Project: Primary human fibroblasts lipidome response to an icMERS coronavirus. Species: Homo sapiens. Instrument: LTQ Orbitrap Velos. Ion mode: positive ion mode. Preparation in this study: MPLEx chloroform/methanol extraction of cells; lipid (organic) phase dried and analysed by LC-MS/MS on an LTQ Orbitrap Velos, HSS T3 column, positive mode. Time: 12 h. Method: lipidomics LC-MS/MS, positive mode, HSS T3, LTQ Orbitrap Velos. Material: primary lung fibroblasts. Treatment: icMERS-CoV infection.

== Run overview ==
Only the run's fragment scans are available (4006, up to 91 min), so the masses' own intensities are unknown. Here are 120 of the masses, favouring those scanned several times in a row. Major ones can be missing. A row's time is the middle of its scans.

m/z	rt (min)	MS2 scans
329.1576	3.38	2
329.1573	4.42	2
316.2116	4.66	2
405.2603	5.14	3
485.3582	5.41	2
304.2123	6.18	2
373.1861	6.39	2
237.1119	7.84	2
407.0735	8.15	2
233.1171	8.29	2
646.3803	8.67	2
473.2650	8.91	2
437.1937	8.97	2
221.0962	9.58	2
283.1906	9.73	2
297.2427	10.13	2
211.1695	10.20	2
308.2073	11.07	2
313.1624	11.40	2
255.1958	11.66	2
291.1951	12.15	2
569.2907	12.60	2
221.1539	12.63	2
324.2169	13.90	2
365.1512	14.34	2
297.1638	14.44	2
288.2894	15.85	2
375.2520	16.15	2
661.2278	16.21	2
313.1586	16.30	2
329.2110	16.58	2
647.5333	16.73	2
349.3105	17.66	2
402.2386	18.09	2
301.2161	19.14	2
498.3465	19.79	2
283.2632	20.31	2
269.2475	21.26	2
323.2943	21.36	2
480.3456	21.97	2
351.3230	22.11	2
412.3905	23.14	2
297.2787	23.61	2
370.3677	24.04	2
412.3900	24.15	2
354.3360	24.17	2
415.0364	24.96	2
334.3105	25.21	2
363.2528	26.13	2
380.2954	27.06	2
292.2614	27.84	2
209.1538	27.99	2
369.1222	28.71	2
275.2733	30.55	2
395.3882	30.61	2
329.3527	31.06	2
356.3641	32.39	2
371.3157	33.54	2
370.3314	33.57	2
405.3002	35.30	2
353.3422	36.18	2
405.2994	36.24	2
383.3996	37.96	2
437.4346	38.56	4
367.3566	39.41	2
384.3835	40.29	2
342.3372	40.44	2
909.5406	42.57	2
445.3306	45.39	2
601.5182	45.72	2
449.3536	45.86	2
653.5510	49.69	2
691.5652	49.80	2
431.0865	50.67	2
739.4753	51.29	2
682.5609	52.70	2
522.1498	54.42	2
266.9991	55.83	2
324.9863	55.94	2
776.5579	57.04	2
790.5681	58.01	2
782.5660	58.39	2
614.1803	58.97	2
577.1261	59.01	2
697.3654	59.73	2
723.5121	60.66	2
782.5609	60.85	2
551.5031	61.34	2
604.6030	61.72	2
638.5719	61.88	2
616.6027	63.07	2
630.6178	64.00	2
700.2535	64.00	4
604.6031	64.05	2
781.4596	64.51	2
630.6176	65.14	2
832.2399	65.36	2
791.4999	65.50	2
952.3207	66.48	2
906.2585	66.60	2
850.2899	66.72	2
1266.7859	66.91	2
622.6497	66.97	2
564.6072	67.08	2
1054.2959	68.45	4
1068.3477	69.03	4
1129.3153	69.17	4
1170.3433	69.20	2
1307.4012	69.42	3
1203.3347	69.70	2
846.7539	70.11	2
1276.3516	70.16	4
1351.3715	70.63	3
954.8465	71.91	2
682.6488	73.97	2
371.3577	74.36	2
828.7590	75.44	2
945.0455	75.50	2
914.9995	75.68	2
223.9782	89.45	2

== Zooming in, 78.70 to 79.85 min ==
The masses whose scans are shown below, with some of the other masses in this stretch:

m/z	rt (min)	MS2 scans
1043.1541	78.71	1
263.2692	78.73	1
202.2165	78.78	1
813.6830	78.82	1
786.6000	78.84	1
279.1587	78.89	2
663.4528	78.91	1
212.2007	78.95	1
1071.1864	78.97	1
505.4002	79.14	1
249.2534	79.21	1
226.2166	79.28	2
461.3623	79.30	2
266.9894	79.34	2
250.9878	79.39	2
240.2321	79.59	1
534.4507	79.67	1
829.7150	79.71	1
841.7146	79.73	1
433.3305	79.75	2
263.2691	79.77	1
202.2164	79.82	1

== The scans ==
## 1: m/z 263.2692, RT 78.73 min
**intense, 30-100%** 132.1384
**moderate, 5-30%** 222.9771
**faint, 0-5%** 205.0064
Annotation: Tentative composition C14H35N2O2+.
Annotated peaks:
- 132.1384: C7H18NO+

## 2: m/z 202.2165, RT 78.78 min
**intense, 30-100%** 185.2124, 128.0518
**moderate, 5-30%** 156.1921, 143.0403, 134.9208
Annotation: Tentative composition C12H28NO+. Some main peaks are unassigned, so the spectrum may be mixed.

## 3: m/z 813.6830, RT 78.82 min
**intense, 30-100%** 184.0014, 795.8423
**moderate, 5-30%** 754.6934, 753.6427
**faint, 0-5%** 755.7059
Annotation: A weak lead: SM 42:2;O2, C47H93N2O6P, [M+H]+. This scan alone may not settle the call.
Annotated peaks:
- 184.0014: C3H7NO6P+

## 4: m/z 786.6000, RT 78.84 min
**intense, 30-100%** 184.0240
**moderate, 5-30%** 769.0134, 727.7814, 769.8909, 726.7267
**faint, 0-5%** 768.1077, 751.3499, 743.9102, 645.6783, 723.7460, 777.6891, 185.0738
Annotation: Tentative composition C44H85NO8P+. Likely class: Glycerophospholipids.
Annotated peaks:
- 184.0240: C7H6NO5+

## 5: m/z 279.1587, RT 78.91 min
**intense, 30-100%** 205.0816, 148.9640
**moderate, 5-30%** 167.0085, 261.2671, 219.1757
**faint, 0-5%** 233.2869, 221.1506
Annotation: The ion is C16H23O4+. This scan alone may not settle the call. Some main peaks are unassigned, so the spectrum may be mixed.

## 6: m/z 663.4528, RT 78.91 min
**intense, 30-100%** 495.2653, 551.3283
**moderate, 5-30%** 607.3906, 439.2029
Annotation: Likely Tris(2,4-di-tert-butylphenyl)phosphate, CC(C)(C)c1ccc(OP(=O)(Oc2ccc(C(C)(C)C)cc2C(C)(C)C)Oc2ccc(C(C)(C)C)cc2C(C)(C)C)c(C(C)(C)C)c1 (C42H63O4P, [M+H]+). Likely class: Organic phosphoric acids and derivatives.
Annotated peaks:
- 607.3906: C38H56O4P+ (loss of C4H8)
- 551.3283: C34H48O4P+
- 495.2653: C30H40O4P+
- 439.2029: C26H32O4P+
Candidates for C42H63O4P [M+H]+, with the chance of each:
- Tris(2,4-di-tert-butylphenyl)phosphate, CC(C)(C)c1ccc(OP(=O)(Oc2ccc(C(C)(C)C)cc2C(C)(C)C)Oc2ccc(C(C)(C)C)cc2C(C)(C)C)c(C(C)(C)C)c1 0.80
- tris(3,5-ditert-butylphenyl) phosphate, CC(C)(C)c1cc(OP(=O)(Oc2cc(C(C)(C)C)cc(C(C)(C)C)c2)Oc2cc(C(C)(C)C)cc(C(C)(C)C)c2)cc(C(C)(C)C)c1 0.04
- none of these 0.16

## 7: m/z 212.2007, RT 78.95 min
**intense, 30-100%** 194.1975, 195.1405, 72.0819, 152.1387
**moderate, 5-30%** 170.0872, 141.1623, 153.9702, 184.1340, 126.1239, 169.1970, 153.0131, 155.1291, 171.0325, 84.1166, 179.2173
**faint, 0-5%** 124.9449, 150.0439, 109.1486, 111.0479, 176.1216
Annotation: Tentative composition C13H26NO+. This scan alone may not settle the call. Some main peaks are unassigned, so the spectrum may be mixed.

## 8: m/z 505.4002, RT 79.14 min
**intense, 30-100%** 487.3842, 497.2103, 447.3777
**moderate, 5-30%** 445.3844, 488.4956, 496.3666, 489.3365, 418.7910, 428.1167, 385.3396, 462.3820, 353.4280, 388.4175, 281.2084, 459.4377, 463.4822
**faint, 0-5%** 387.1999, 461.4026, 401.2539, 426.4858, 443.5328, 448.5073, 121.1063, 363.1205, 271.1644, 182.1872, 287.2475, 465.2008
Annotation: Tentative composition C30H53N2O4+.

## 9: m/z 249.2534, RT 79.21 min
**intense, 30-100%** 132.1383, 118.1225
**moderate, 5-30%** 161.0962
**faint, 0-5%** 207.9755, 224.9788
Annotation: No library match. Formula: undetermined. By mass alone: 132.1383 C7H18NO+, 118.1225 C6H16NO+.

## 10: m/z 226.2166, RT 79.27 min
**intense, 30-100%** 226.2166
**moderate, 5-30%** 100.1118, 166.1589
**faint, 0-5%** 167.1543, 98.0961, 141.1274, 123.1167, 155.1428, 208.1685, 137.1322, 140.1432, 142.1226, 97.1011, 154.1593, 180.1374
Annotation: Likely formula C14H27NO ([M+H]+, ion C14H28NO+).
Annotated peaks:
- 226.2166: precursor
- 166.1589: C11H20N+ (loss of C3H8O)
- 155.1428: C10H19O+ (loss of C4H9N)
- 154.1593: C10H20N+ (loss of C4H8O)
- 142.1226: C8H16NO+ (loss of C6H12)
- 141.1274: C9H17O+ (loss of C5H11N)
- 140.1432: C9H18N+ (loss of C5H10O)
- 137.1322: C10H17+ (loss of C4H11NO)
- 123.1167: C9H15+
- 100.1118: C6H14N+
- 98.0961: C6H12N+
- 97.1011: C7H13+

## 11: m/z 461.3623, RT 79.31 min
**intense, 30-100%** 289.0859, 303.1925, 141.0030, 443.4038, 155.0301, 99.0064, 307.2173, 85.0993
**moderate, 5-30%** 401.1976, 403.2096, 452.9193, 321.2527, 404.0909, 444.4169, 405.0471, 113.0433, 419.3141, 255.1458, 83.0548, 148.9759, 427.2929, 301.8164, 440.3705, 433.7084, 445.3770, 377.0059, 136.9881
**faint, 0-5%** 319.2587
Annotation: The ion is C29H49O4+. This scan alone may not settle the call. Some main peaks are unassigned, so the spectrum may be mixed.

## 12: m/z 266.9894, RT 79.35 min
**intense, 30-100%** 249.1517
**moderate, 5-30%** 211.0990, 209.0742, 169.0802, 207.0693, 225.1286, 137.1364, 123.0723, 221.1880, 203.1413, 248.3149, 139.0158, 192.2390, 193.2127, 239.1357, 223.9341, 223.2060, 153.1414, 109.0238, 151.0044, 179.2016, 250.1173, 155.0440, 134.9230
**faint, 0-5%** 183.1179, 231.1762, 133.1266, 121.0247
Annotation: Reads as inorganic or metal-containing ion. This scan alone may not settle the call.

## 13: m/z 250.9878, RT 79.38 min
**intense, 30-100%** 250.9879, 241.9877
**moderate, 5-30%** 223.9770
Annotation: Reads as inorganic or metal-containing ion.

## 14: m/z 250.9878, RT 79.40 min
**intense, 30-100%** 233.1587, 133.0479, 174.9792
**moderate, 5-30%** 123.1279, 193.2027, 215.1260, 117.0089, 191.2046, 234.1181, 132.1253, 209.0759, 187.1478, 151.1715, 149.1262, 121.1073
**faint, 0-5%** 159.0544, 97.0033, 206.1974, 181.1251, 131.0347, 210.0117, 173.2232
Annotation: Reads as inorganic or metal-containing ion. This scan alone may not settle the call.

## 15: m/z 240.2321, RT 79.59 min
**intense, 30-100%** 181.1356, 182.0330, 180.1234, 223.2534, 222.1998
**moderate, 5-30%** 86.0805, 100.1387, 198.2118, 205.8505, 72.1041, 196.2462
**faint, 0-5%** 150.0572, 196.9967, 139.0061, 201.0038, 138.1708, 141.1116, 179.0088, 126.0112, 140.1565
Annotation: Tentative composition C15H30NO+. This scan alone may not settle the call. Some main peaks are unassigned, so the spectrum may be mixed.

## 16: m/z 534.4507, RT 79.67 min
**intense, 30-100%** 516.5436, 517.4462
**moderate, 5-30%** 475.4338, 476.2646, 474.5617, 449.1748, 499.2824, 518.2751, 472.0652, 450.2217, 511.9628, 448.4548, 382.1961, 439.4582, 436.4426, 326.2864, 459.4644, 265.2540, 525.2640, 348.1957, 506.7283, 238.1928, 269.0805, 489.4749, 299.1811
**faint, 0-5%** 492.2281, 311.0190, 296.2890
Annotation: Tentative composition C33H60NO4+. This scan alone may not settle the call.

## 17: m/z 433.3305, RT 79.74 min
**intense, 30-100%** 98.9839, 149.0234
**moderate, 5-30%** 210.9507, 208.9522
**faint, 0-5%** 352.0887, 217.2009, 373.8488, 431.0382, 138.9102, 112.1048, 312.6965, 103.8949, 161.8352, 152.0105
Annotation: Tentative composition C27H45O4+. Some main peaks are unassigned, so the spectrum may be mixed.

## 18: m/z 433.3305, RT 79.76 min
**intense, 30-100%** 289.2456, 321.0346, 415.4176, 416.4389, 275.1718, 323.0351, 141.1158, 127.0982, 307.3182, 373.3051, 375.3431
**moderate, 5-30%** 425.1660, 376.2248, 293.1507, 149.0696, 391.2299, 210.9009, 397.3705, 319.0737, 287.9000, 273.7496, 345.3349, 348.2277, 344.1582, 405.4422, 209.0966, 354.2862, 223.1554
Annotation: Tentative composition C27H45O4+. This scan alone may not settle the call. Some main peaks are unassigned, so the spectrum may be mixed.

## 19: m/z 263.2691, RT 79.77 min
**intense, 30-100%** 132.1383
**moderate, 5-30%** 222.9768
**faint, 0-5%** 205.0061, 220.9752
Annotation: Tentative composition C14H35N2O2+.
Annotated peaks:
- 132.1383: C7H18NO+

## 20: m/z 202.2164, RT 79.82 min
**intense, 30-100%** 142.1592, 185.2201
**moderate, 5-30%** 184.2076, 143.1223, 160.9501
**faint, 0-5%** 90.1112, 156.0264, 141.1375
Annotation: The ion is C12H28NO+.
Annotated peaks:
- 142.1592: C9H20N+ (loss of C3H8O)

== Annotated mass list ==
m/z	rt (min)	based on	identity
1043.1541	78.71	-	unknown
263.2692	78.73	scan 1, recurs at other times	tentatively C14H35N2O2+ (perhaps background, or a peak's tail)
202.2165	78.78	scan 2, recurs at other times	tentatively C12H28NO+ (the spectrum may be mixed) (perhaps background, or a peak's tail)
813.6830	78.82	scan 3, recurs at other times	tentatively SM 42:2;O2, C47H93N2O6P [M+H]+ (perhaps background, or a peak's tail)
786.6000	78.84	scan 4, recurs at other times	tentatively C44H85NO8P+ (perhaps background, or a peak's tail)
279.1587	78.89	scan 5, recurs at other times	probably C16H23O4+ (the spectrum may be mixed) (perhaps background, or a peak's tail)
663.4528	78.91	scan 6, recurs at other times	likely Tris(2,4-di-tert-butylphenyl)phosphate, C42H63O4P [M+H]+, usually a lab contaminant (perhaps background, or a peak's tail)
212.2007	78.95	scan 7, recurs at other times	tentatively C13H26NO+ (the spectrum may be mixed) (perhaps background, or a peak's tail)
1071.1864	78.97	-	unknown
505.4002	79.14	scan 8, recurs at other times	tentatively C30H53N2O4+ (perhaps background, or a peak's tail)
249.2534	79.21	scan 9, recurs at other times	unknown (perhaps background, or a peak's tail)
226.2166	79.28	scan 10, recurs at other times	probably C14H27NO [M+H]+ (perhaps background, or a peak's tail)
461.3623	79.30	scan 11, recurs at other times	probably C29H49O4+ (the spectrum may be mixed) (perhaps background, or a peak's tail)
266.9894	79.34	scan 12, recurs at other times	probably an inorganic or metal-containing ion (perhaps background, or a peak's tail)
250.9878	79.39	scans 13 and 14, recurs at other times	probably an inorganic or metal-containing ion (perhaps background, or a peak's tail)
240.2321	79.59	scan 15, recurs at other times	tentatively C15H30NO+ (the spectrum may be mixed) (perhaps background, or a peak's tail)
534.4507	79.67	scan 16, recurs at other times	tentatively C33H60NO4+ (perhaps background, or a peak's tail)
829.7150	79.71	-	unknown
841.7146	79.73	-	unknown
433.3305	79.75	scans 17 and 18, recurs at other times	tentatively C27H45O4+ (the spectrum may be mixed) (perhaps background, or a peak's tail)
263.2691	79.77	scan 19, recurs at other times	tentatively C14H35N2O2+ (perhaps background, or a peak's tail)
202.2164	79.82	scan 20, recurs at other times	C12H28NO+ (perhaps background, or a peak's tail)